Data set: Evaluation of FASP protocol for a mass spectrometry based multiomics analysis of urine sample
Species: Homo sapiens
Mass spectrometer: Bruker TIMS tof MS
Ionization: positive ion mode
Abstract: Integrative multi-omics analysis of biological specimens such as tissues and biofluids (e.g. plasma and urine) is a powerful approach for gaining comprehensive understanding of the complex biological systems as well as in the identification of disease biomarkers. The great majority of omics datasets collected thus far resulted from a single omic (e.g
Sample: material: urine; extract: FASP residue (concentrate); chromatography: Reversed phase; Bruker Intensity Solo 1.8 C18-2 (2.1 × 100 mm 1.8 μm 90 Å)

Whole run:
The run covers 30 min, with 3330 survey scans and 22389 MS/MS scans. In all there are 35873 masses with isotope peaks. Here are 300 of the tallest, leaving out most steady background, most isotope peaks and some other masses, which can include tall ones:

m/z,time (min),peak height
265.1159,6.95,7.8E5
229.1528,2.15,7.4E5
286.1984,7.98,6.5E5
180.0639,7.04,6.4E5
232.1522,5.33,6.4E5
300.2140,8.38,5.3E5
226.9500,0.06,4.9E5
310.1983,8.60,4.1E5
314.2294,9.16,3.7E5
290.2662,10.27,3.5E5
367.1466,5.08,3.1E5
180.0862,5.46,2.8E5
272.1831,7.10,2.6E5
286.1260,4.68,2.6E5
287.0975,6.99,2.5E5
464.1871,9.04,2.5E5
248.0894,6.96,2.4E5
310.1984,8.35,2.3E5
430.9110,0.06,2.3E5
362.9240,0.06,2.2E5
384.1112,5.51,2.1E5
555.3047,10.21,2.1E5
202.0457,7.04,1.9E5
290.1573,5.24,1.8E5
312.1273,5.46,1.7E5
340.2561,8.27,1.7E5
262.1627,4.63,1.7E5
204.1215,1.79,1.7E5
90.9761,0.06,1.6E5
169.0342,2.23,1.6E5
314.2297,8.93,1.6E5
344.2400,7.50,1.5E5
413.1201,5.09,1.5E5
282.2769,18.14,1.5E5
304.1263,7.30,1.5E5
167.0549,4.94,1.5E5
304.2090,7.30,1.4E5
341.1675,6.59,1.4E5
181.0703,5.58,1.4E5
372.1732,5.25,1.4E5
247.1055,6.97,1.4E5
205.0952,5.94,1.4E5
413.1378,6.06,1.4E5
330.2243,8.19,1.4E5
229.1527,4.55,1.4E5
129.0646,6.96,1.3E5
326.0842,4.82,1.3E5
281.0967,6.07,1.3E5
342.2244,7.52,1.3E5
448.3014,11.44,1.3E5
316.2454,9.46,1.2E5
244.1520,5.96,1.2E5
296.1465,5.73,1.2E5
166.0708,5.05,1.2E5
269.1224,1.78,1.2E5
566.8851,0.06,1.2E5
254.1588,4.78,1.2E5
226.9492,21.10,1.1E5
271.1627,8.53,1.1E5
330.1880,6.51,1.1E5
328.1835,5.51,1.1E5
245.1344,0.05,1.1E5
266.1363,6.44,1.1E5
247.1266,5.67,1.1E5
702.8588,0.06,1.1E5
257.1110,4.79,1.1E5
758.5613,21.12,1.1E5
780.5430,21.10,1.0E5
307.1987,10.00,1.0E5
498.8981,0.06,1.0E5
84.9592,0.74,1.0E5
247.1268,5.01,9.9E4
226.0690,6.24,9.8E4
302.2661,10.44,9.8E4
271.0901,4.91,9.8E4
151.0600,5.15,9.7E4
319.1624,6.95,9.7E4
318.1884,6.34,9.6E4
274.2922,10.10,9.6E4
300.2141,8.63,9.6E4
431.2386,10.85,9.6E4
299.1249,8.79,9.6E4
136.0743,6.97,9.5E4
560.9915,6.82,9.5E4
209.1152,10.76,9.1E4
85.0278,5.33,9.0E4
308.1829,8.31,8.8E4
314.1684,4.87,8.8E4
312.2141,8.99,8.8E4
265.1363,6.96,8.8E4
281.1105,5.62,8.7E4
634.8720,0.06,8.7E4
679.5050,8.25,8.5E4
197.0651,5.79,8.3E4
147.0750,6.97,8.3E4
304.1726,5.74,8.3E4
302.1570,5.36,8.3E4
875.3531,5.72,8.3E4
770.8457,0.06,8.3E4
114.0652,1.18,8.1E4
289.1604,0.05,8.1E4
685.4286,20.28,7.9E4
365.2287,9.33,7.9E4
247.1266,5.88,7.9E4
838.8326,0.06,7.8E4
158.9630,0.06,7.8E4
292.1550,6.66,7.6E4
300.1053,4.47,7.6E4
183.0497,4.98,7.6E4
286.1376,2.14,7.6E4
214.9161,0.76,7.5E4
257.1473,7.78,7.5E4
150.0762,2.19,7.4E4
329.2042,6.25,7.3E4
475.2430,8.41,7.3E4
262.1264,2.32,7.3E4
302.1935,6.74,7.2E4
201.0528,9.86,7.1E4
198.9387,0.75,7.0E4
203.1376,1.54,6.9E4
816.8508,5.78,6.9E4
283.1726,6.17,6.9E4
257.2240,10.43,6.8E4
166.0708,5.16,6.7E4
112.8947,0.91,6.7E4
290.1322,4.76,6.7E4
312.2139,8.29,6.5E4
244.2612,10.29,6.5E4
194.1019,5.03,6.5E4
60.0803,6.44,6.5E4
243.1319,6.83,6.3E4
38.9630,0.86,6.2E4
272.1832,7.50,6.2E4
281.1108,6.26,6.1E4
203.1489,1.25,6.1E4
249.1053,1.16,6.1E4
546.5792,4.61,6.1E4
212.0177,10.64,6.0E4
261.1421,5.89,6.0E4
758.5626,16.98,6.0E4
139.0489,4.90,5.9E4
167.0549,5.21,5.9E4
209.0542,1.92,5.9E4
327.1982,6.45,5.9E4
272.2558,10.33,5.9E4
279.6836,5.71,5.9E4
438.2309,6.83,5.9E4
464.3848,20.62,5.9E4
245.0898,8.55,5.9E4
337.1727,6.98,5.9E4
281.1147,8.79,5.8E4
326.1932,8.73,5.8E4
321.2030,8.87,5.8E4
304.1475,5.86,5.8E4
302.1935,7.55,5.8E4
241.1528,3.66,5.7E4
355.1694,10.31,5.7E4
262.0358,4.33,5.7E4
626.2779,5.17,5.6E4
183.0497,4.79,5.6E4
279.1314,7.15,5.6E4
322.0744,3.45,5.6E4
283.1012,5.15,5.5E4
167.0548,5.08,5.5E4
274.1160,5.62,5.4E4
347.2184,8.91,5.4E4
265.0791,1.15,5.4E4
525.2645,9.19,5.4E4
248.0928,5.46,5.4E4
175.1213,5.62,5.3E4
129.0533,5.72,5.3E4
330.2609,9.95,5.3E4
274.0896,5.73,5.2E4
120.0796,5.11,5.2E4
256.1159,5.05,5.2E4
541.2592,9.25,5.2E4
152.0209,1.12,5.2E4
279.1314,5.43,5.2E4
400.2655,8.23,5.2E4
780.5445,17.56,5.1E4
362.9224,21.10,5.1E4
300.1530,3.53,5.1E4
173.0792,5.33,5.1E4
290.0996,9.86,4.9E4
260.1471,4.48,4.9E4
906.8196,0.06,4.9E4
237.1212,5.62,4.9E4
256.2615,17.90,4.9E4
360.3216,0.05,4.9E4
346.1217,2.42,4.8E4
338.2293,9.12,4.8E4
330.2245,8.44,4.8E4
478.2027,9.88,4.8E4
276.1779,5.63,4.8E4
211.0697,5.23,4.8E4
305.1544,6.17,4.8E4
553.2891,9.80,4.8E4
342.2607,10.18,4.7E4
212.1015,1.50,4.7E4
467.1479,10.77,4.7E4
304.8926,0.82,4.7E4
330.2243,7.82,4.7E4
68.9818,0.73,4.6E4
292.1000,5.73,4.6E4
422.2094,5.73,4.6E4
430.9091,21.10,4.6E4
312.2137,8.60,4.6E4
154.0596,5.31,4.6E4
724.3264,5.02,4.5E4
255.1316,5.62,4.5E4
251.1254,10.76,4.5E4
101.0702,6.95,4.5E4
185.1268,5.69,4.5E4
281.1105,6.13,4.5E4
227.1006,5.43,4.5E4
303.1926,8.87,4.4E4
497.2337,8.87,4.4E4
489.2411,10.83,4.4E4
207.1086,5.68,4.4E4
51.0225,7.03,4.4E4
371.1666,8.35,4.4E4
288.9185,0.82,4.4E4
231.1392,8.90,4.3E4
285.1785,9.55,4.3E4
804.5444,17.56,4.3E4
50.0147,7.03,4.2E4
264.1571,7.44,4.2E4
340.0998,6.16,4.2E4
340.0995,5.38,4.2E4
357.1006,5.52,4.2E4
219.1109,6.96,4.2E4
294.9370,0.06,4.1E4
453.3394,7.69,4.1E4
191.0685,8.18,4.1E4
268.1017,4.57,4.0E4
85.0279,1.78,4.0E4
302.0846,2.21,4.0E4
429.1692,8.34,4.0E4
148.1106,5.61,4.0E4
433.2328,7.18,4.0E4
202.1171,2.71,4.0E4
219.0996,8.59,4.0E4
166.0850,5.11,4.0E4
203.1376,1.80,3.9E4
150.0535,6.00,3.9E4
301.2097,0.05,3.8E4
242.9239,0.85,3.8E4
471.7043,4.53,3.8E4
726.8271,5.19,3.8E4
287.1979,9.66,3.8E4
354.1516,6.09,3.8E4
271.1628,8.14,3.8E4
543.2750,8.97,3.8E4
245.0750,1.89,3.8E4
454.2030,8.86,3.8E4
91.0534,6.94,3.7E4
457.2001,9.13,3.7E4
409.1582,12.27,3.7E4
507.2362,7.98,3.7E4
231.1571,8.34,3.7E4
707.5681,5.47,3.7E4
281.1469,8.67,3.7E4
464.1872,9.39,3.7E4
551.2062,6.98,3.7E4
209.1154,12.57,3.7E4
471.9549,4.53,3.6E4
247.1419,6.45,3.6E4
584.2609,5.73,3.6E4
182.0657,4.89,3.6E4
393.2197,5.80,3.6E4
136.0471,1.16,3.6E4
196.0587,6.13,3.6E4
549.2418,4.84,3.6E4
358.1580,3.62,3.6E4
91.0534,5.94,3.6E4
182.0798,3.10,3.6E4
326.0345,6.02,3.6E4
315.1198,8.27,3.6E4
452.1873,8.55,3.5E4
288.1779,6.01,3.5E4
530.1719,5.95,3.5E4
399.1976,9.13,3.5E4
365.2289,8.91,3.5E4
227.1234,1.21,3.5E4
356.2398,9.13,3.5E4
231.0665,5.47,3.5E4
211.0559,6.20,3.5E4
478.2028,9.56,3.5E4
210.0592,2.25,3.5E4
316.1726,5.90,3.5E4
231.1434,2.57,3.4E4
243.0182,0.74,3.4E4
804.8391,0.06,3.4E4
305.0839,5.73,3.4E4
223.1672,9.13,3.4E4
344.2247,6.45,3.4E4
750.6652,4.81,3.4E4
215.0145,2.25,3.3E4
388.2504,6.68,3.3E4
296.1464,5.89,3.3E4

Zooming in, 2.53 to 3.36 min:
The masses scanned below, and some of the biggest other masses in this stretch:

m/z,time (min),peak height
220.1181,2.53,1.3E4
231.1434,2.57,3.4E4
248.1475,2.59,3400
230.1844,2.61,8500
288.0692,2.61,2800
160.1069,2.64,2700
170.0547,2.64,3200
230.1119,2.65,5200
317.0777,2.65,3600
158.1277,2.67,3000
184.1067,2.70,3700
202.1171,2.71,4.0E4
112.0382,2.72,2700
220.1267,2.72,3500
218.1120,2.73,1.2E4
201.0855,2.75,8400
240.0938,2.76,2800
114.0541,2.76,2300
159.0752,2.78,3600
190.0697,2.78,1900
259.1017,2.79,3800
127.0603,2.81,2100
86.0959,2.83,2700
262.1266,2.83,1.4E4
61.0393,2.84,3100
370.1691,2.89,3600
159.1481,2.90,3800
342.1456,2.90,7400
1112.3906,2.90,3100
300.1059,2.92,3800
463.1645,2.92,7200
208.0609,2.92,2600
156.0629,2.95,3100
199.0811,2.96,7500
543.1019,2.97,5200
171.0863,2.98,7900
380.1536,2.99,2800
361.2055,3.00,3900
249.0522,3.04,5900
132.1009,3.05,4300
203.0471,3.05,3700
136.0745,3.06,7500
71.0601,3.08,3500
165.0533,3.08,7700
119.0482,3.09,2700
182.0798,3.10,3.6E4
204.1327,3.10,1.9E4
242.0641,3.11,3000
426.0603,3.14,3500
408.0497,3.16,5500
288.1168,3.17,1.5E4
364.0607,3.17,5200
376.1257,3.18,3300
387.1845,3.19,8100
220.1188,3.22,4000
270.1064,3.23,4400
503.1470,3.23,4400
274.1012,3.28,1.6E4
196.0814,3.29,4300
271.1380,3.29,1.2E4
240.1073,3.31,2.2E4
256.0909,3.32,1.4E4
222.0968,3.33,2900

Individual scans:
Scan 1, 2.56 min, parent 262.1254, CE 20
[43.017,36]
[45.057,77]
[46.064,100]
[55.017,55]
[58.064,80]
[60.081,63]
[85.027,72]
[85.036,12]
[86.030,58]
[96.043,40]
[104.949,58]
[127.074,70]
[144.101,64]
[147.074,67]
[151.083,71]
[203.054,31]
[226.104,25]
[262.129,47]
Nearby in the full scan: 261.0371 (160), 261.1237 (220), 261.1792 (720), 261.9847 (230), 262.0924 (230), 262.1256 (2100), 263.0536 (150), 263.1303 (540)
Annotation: Lipid: CAR 4:1;O2 (C11H19NO6, [M+H]+). The places of the oxygens and of any double bond are not determined.
Assigned peaks:
- 262.129 C11H20NO6+ (precursor)
- 203.054 C8H11O6+ (C3H9N lost)
- 144.101 C7H14NO2+ (C4H6O4 lost)
- 127.074 C7H11O2+ (C4H9NO4 lost)
- 96.043 C5H6NO+ (C6H14O5 lost)
- 85.027 C4H5O2+ (C7H15NO4 lost)
- 60.081 C3H10N+
- 58.064 C3H8N+
- 55.017 C3H3O+
- 46.064 C2H8N+
- 43.017 C2H3O+

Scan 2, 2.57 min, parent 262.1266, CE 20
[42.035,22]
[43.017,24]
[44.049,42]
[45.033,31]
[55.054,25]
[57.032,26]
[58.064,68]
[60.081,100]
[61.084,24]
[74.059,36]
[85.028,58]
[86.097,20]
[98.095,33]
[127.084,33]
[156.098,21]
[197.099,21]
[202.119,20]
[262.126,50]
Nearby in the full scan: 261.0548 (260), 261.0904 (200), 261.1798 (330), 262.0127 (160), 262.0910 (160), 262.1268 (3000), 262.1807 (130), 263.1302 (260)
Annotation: [M+H]+ of CAR 4:1;O2, C11H19NO6 (rule-based lipid annotation). The places of the oxygens and of any double bond are not determined.
Assigned peaks:
- 262.126 C11H20NO6+ (precursor)
- 98.095 C6H12N+ (C5H8O6 lost)
- 86.097 C5H12N+ (C6H8O6 lost)
- 85.028 C4H5O2+ (C7H15NO4 lost)
- 74.059 C3H8NO+ (C8H12O5 lost)
- 60.081 C3H10N+
- 58.064 C3H8N+
- 57.032 C3H5O+
- 55.054 C4H7+
- 45.033 C2H5O+
- 44.049 C2H6N+
- 43.017 C2H3O+

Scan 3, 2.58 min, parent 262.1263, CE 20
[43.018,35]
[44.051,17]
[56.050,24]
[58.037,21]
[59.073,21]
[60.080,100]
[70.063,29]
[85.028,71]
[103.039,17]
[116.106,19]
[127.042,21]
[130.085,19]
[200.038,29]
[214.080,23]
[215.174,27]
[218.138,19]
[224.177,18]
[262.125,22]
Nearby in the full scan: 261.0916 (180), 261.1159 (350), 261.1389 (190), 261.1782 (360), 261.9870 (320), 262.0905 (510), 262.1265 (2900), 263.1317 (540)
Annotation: Lipid: CAR 4:1;O2 (C11H19NO6, [M+H]+). Only the carbons, unsaturation and extra oxygens of the chain are known.
Assigned peaks:
- 262.125 C11H20NO6+ (precursor)
- 218.138 C10H20NO4+ (CO2 lost)
- 130.085 C6H12NO2+ (C5H8O4 lost)
- 127.042 C9H5N+•
- 116.106 C6H14NO+ (C5H6O5 lost)
- 103.039 C4H7O3+ (C7H13NO3 lost)
- 85.028 C4H5O2+ (C7H15NO4 lost)
- 60.080 C3H10N+
- 56.050 C3H6N+
- 43.018 C2H3O+

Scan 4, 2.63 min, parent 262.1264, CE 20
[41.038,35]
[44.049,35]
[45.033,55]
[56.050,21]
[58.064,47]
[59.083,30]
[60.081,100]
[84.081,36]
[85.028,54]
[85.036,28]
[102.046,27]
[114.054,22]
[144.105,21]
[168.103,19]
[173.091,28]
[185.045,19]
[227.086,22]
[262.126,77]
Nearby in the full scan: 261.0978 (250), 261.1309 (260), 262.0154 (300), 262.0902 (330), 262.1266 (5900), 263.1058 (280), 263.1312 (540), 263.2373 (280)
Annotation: CAR 4:1;O2, C11H19NO6, [M+H]+; acylcarnitine by its class-specific fragments.
Assigned peaks:
- 262.126 C11H20NO6+ (precursor)
- 114.054 C5H8NO2+ (C6H12O4 lost)
- 102.046 C8H6+•
- 85.028 C4H5O2+ (C7H15NO4 lost)
- 84.081 C5H10N+ (C6H10O6 lost)
- 60.081 C3H10N+
- 56.050 C3H6N+
- 45.033 C2H5O+
- 44.049 C2H6N+
- 41.038 C3H5+

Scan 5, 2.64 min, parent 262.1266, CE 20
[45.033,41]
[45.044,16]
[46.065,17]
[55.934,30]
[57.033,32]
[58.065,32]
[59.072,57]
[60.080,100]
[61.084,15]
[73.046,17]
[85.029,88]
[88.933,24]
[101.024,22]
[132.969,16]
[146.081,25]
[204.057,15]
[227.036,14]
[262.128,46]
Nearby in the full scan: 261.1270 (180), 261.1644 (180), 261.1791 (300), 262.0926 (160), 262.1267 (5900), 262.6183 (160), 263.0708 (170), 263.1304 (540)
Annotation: [M+H]+ of CAR 4:1;O2, C11H19NO6 (rule-based lipid annotation). Only the carbons, unsaturation and extra oxygens of the chain are known.
Assigned peaks:
- 262.128 C11H20NO6+ (precursor)
- 146.081 C6H12NO3+ (C5H8O3 lost)
- 85.029 C4H5O2+ (C7H15NO4 lost)
- 60.080 C3H10N+
- 58.065 C3H8N+
- 57.033 C3H5O+
- 46.065 C2H8N+
- 45.033 C2H5O+

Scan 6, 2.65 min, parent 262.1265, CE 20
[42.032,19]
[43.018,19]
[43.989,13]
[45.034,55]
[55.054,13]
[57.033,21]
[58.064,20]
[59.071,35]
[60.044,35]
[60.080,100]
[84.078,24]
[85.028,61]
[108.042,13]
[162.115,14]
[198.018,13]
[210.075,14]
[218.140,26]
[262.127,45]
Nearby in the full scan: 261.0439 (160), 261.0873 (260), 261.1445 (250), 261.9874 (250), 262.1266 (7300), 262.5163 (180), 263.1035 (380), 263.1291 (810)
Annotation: Lipid: CAR 4:1;O2 (C11H19NO6, [M+H]+).
Assigned peaks:
- 262.127 C11H20NO6+ (precursor)
- 210.075 C10H12NO4+
- 85.028 C4H5O2+ (C7H15NO4 lost)
- 60.080 C3H10N+
- 60.044 C2H6NO+
- 58.064 C3H8N+
- 57.033 C3H5O+
- 55.054 C4H7+
- 45.034 C2H5O+
- 43.018 C2H3O+

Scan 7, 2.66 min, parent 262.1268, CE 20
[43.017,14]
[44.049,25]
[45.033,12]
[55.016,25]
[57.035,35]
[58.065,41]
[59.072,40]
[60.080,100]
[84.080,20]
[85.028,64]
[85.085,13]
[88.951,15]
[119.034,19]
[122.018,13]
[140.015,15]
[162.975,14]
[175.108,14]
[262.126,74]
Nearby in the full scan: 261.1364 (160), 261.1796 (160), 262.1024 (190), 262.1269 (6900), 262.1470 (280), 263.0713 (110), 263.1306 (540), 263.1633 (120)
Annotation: acylcarnitine; CAR 4:1;O2; C11H19NO6; [M+H]+.
Assigned peaks:
- 262.126 C11H20NO6+ (precursor)
- 85.028 C4H5O2+ (C7H15NO4 lost)
- 84.080 C5H10N+ (C6H10O6 lost)
- 60.080 C3H10N+
- 58.065 C3H8N+
- 45.033 C2H5O+
- 44.049 C2H6N+
- 43.017 C2H3O+

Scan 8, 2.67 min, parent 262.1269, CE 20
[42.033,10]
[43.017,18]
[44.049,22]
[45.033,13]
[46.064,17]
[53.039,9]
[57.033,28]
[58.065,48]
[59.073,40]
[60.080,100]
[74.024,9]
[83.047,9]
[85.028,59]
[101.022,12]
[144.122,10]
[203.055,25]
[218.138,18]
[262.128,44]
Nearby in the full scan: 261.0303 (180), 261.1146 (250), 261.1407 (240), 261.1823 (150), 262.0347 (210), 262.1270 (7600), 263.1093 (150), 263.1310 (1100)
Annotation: Level 3: CAR 4:1;O2 | C11H19NO6 | [M+H]+.
Assigned peaks:
- 262.128 C11H20NO6+ (precursor)
- 218.138 C10H20NO4+ (CO2 lost)
- 85.028 C4H5O2+ (C7H15NO4 lost)
- 60.080 C3H10N+
- 58.065 C3H8N+
- 57.033 C3H5O+
- 46.064 C2H8N+
- 45.033 C2H5O+
- 44.049 C2H6N+
- 43.017 C2H3O+
- 42.033 C2H4N+

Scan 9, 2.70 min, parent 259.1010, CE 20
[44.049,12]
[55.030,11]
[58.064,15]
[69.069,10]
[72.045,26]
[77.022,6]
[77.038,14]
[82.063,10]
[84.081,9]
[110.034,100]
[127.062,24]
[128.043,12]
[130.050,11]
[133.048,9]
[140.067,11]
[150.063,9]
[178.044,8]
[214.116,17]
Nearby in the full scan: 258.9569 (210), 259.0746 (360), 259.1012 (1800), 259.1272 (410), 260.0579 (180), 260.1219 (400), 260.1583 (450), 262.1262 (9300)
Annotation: [M+H]+ of C9H14N4O5: Acadesine, NC(=O)c1ncn(C2OC(CO)C(O)C2O)c1N.
Ranked candidates for C9H14N4O5 [M+H]+:
- Acadesine, NC(=O)c1ncn(C2OC(CO)C(O)C2O)c1N (0.93)
- not listed (0.07)
Assigned peaks:
- 178.044 C4H8N3O5+ (C5H7N lost)
- 140.067 C5H8N4O+•
- 133.048 C5H9O4+ (C4H6N4O lost)
- 130.050 C5H8NO3+ (C4H7N3O2 lost)
- 110.034 C4H4N3O+ (C5H11NO4 lost)
- 84.081 C5H10N+ (C4H5N3O5 lost)
- 77.038 C6H5+ (C3H10N4O5 lost)
- 77.022 C2H5O3+ (C7H10N4O2 lost)
- 72.045 C3H6NO+ (C6H9N3O4 lost)
- 69.069 C5H9+ (C4H6N4O5 lost)
- 58.064 C3H8N+
- 55.030 C2H3N2+
- 44.049 C2H6N+

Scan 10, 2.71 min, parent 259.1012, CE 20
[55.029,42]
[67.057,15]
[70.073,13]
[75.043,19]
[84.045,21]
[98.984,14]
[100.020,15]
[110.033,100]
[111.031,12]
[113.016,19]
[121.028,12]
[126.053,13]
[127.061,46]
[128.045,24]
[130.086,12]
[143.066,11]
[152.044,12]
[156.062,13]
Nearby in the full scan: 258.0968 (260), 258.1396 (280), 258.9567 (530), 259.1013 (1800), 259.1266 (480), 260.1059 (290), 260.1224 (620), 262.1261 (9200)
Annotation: Tentatively Acadesine, NC(=O)c1ncn(C2OC(CO)C(O)C2O)c1N (C9H14N4O5, [M+H]+).
Ranked candidates for C9H14N4O5 [M+H]+:
- Acadesine, NC(=O)c1ncn(C2OC(CO)C(O)C2O)c1N (0.56)
- NC(=O)c1c(N)ncn1C1OC(CO)C(O)C1O (0.10)
- not listed (0.34)
Assigned peaks:
- 152.044 C6H6N3O2+ (C3H9NO3 lost)
- 130.086 C6H12NO2+ (C3H3N3O3 lost)
- 128.045 C4H6N3O2+ (C5H9NO3 lost)
- 126.053 C6H8NO2+ (C3H7N3O3 lost)
- 121.028 C7H5O2+ (C2H10N4O3 lost)
- 111.031 C5H5NO2+•
- 110.033 C4H4N3O+ (C5H11NO4 lost)
- 75.043 C3H7O2+ (C6H8N4O3 lost)
- 55.029 C2H3N2+

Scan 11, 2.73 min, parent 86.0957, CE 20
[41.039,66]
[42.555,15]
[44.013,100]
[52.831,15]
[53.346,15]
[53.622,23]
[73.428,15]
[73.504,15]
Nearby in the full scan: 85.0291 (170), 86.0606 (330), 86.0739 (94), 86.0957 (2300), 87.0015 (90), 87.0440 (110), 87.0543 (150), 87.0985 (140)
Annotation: Ion formula probably C5H12N+. This scan alone may not settle the call. Much of the strong signal is not assigned to this ion.

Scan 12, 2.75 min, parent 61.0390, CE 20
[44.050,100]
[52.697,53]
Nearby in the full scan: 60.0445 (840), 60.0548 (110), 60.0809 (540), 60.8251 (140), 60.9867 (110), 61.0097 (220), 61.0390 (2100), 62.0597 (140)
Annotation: Ion formula CH5N2O+; adduct and structure open. This scan alone may not settle the call. Much of the strong signal is not assigned to this ion.

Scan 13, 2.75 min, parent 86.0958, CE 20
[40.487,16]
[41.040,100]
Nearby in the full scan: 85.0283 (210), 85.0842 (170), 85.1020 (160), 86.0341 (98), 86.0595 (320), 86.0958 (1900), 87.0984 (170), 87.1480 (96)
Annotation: Ion formula C5H12N+; adduct and structure open. This scan alone may not settle the call.

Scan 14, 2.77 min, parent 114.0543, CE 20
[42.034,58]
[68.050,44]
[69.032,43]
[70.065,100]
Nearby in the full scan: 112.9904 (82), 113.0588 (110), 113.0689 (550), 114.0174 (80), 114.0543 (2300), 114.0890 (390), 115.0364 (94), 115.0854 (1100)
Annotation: Appears at about the same time as scan 4, whose fragments include this mass, so it may be a piece broken off in the ion source. From this scan alone: Ion formula C5H8NO2+; adduct and structure open.
Ranked candidates for C5H7NO2 [M+H]+:
- 3,4-Dihydro-2H-pyrrole-5-carboxylic acid, O=C(O)C1=NCCC1 (0.17)
- not listed (0.83)
Assigned peaks:
- 70.065 C4H8N+ (CO2 lost)
- 69.032 C4H5O+ (CH3NO lost)
- 42.034 C2H4N+ (C3H4O2 lost)

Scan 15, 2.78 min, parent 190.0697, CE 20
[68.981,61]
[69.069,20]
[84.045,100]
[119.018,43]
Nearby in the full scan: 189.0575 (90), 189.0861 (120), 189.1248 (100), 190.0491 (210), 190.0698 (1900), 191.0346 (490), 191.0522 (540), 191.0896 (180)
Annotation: C7H12NO5+; most likely C7H11NO5 as [M+H]+. No structure assigned. This scan alone may not settle the call.
Ranked candidates for C7H11NO5 [M+H]+:
- N-acetyl-dl-glutamic acid, CC(=O)NC(CCC(=O)O)C(=O)O (0.42)
- not listed (0.58)
Assigned peaks:
- 84.045 C4H6NO+ (C3H6O4 lost)
- 69.069 C5H9+ (C2H3NO5 lost)

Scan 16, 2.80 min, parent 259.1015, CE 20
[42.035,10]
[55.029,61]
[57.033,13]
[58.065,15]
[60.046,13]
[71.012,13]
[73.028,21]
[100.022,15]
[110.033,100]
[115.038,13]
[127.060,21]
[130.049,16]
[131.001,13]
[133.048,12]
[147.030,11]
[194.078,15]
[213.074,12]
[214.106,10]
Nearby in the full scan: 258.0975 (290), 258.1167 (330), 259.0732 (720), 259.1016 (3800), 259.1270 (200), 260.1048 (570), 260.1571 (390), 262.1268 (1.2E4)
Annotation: Tentatively Acadesine, NC(=O)c1ncn(C2OC(CO)C(O)C2O)c1N or a related isomer (C9H14N4O5, [M+H]+).
Ranked candidates for C9H14N4O5 [M+H]+:
- Acadesine, NC(=O)c1ncn(C2OC(CO)C(O)C2O)c1N (0.32)
- NC(=O)c1nn(C2OC(CO)C(O)C2O)cc1N (0.05)
- NC(=O)c1ncn(C2OCC(O)C(O)C2O)c1N (0.04)
- not listed (0.59)
Assigned peaks:
- 194.078 C8H10N4O2+•
- 147.030 C8H5NO2+•
- 133.048 C5H9O4+ (C4H6N4O lost)
- 130.049 C5H8NO3+ (C4H7N3O2 lost)
- 127.060 C4H7N4O+ (C5H8O4 lost)
- 115.038 C5H7O3+ (C4H8N4O2 lost)
- 110.033 C4H4N3O+ (C5H11NO4 lost)
- 73.028 C3H5O2+ (C6H10N4O3 lost)
- 71.012 C3H3O2+ (C6H12N4O3 lost)
- 58.065 C3H8N+
- 55.029 C2H3N2+

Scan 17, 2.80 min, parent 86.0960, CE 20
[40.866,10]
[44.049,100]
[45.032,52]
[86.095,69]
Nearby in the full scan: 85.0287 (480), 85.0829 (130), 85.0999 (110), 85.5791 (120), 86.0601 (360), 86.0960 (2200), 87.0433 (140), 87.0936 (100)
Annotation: C5H12N+; most likely C5H11N as [M+H]+. No structure assigned. This scan alone may not settle the call.
Ranked candidates for C5H11N [M+H]+:
- Piperidine, C1CCNCC1 (0.30)
- 2-Methylpyrrolidine, CC1CCCN1 (0.07)
- not listed (0.63)
Assigned peaks:
- 44.049 C2H6N+ (C3H6 lost)

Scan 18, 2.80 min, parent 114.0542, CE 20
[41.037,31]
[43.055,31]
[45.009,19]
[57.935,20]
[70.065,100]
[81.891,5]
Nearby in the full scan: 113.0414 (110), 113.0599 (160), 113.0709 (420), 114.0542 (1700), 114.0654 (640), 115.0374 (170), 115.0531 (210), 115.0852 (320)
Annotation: Elutes with scan 4, whose fragments include this mass, so it may be a piece broken off in the ion source. Without that clue: Ion formula probably C5H8NO2+.

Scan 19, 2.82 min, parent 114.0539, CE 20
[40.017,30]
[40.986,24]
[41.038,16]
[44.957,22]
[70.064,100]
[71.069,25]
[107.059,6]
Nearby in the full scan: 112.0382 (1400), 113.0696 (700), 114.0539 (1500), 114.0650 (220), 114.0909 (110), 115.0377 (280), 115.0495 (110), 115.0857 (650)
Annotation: Appears at about the same time as scan 4, which has this ion among its fragments, so it may be a piece formed before the scan. Without that clue: Ion formula C5H8NO2+; adduct and structure open.
Assigned peaks:
- 70.064 C4H8N+ (CO2 lost)
- 41.038 C3H5+ (C2H3NO2 lost)

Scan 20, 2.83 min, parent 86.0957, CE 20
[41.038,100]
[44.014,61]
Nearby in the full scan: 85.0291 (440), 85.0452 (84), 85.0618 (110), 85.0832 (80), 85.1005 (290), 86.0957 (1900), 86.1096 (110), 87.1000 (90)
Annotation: Ion formula C5H12N+; adduct and structure open.
Assigned peaks:
- 41.038 C3H5+ (C2H7N lost)

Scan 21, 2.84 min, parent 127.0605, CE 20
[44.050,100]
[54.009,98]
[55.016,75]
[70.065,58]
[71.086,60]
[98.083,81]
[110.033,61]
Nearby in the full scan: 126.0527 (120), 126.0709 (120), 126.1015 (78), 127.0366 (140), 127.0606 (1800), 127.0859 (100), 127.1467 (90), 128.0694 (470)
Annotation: Elutes with scan 16, whose fragments include this mass, so it may be a piece broken off in the ion source. From this scan alone: Ion formula probably C4H7N4O+. May be an in-source fragment.
Assigned peaks:
- 110.033 C4H4N3O+ (NH3 lost)
- 44.050 C2H6N+ (C2HN3O lost)

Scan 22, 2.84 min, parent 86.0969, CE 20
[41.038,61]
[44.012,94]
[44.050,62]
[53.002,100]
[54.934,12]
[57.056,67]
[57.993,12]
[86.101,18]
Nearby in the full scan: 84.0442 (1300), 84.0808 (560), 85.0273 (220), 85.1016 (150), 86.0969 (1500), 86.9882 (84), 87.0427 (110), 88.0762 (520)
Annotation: Mass differences fit C3H6 to 44.050. Fragments with one fitting formula: 44.050 C2H6N+, 41.038 C3H5+.

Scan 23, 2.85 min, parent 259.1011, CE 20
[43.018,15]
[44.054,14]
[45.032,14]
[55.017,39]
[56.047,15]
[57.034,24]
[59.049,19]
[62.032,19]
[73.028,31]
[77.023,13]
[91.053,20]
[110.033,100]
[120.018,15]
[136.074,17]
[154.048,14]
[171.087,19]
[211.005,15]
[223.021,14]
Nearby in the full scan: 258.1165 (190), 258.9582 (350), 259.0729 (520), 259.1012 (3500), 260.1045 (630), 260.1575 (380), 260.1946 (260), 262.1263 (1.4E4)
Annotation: Tentatively Acadesine, NC(=O)c1ncn(C2OC(CO)C(O)C2O)c1N (C9H14N4O5, [M+H]+).
Ranked candidates for C9H14N4O5 [M+H]+:
- Acadesine, NC(=O)c1ncn(C2OC(CO)C(O)C2O)c1N (0.56)
- NC(=O)c1c(N)cnn1C1OC(CO)C(O)C1O (0.04)
- not listed (0.40)
Assigned peaks:
- 171.087 C6H11N4O2+ (C3H4O3 lost)
- 110.033 C4H4N3O+ (C5H11NO4 lost)
- 91.053 C7H7+ (C2H8N4O5 lost)
- 77.023 C2H5O3+ (C7H10N4O2 lost)
- 73.028 C3H5O2+ (C6H10N4O3 lost)
- 59.049 C3H7O+
- 57.034 C3H5O+
- 55.017 C3H3O+
- 45.032 C2H5O+
- 43.018 C2H3O+

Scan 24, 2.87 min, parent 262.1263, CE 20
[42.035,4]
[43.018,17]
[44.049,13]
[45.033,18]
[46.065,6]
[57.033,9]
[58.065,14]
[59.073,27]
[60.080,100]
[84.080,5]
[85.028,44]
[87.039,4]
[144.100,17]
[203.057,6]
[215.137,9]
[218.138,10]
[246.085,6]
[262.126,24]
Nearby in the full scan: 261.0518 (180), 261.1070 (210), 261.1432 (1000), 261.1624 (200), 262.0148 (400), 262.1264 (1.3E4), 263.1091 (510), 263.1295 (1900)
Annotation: CAR 4:1;O2, C11H19NO6, [M+H]+; acylcarnitine by its class-specific fragments.
Assigned peaks:
- 262.126 C11H20NO6+ (precursor)
- 144.100 C7H14NO2+ (C4H6O4 lost)
- 85.028 C4H5O2+ (C7H15NO4 lost)
- 84.080 C5H10N+ (C6H10O6 lost)
- 60.080 C3H10N+
- 58.065 C3H8N+
- 57.033 C3H5O+
- 46.065 C2H8N+
- 45.033 C2H5O+
- 44.049 C2H6N+
- 43.018 C2H3O+

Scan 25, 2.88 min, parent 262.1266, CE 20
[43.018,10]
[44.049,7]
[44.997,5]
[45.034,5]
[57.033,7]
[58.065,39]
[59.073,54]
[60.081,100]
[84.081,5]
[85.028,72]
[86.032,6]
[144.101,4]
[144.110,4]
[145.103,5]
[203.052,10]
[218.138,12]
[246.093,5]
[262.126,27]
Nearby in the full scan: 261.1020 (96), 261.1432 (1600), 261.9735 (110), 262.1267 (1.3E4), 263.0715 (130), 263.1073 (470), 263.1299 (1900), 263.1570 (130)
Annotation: Lipid: CAR 4:1;O2 (C11H19NO6, [M+H]+).
Assigned peaks:
- 262.126 C11H20NO6+ (precursor)
- 218.138 C10H20NO4+ (CO2 lost)
- 85.028 C4H5O2+ (C7H15NO4 lost)
- 60.081 C3H10N+
- 58.065 C3H8N+
- 57.033 C3H5O+
- 45.034 C2H5O+
- 44.997 CHO2+
- 44.049 C2H6N+
- 43.018 C2H3O+

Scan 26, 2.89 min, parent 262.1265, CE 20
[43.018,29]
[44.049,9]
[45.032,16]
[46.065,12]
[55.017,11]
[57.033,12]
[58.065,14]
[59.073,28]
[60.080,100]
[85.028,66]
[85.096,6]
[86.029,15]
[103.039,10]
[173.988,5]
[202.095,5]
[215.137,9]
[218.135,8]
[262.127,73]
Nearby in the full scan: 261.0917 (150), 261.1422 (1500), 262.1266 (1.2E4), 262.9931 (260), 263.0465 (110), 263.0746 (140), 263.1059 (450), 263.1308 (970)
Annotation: [M+H]+ of CAR 4:1;O2, C11H19NO6 (rule-based lipid annotation). Only the carbons, unsaturation and extra oxygens of the chain are known.
Assigned peaks:
- 262.127 C11H20NO6+ (precursor)
- 85.028 C4H5O2+ (C7H15NO4 lost)
- 60.080 C3H10N+
- 58.065 C3H8N+
- 57.033 C3H5O+
- 55.017 C3H3O+
- 46.065 C2H8N+
- 45.032 C2H5O+
- 44.049 C2H6N+
- 43.018 C2H3O+

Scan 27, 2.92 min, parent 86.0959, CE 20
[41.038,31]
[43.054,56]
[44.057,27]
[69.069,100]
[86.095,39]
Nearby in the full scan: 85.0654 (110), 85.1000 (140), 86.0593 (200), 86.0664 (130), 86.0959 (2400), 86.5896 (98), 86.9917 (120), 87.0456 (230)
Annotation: Ion formula C5H12N+; adduct and structure open.
Assigned peaks:
- 86.095 C5H12N+ (precursor)
- 69.069 C5H9+ (NH3 lost)
- 43.054 C3H7+ (C2H5N lost)
- 41.038 C3H5+ (C2H7N lost)

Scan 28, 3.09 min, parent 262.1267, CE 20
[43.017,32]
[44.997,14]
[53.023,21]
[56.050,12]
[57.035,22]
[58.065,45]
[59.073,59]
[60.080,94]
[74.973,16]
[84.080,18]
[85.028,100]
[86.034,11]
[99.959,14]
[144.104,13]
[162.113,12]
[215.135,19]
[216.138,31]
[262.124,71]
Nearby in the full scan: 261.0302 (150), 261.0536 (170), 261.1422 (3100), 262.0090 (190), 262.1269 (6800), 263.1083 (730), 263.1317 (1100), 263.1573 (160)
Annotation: acylcarnitine; CAR 4:1;O2; C11H19NO6; [M+H]+. Only the carbons, unsaturation and extra oxygens of the chain are known.
Assigned peaks:
- 262.124 C11H20NO6+ (precursor)
- 85.028 C4H5O2+ (C7H15NO4 lost)
- 84.080 C5H10N+ (C6H10O6 lost)
- 60.080 C3H10N+
- 58.065 C3H8N+
- 56.050 C3H6N+
- 44.997 CHO2+
- 43.017 C2H3O+

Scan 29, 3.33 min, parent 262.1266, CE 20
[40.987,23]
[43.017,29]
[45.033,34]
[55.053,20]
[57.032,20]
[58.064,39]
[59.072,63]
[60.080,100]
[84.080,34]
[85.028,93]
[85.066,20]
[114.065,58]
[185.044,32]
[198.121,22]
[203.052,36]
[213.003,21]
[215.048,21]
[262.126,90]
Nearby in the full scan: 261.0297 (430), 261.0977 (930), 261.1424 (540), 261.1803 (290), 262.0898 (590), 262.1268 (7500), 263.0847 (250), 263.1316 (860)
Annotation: [M+H]+ of CAR 4:1;O2, C11H19NO6 (rule-based lipid annotation).
Assigned peaks:
- 262.126 C11H20NO6+ (precursor)
- 85.028 C4H5O2+ (C7H15NO4 lost)
- 84.080 C5H10N+ (C6H10O6 lost)
- 60.080 C3H10N+
- 58.064 C3H8N+
- 55.053 C4H7+
- 45.033 C2H5O+
- 43.017 C2H3O+

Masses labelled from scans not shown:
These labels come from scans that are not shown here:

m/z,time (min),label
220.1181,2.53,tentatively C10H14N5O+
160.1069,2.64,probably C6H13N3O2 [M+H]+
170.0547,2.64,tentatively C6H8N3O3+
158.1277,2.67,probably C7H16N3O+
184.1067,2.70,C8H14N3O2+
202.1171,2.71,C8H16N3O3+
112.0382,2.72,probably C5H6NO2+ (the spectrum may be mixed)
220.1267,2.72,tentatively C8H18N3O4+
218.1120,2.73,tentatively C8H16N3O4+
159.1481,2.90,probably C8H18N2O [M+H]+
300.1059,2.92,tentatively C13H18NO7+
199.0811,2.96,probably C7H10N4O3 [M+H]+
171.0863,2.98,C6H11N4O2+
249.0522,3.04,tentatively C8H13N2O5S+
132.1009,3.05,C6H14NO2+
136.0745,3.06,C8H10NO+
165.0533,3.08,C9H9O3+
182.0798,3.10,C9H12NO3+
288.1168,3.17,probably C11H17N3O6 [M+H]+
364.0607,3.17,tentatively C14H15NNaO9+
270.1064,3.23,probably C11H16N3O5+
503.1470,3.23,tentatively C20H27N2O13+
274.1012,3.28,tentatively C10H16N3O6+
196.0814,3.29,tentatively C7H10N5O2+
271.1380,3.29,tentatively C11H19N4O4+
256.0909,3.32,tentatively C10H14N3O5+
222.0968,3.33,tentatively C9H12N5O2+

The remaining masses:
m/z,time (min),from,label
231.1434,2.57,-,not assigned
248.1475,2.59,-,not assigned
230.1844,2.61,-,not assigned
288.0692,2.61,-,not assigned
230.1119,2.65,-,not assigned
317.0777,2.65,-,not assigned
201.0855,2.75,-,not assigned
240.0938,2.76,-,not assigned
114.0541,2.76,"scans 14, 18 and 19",C5H8NO2+
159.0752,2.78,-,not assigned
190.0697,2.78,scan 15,probably C7H11NO5 [M+H]+
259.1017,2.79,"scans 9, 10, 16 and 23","Acadesine, C9H14N4O5 [M+H]+"
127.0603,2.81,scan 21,tentatively C4H7N4O+
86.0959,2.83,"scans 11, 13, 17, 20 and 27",probably C5H11N [M+H]+
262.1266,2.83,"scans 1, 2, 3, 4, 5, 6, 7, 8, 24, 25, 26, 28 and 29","CAR 4:1;O2, C11H19NO6 [M+H]+"
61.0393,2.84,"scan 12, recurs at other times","probably CH5N2O+ (the spectrum may be mixed) (perhaps background, or a peak's tail)"
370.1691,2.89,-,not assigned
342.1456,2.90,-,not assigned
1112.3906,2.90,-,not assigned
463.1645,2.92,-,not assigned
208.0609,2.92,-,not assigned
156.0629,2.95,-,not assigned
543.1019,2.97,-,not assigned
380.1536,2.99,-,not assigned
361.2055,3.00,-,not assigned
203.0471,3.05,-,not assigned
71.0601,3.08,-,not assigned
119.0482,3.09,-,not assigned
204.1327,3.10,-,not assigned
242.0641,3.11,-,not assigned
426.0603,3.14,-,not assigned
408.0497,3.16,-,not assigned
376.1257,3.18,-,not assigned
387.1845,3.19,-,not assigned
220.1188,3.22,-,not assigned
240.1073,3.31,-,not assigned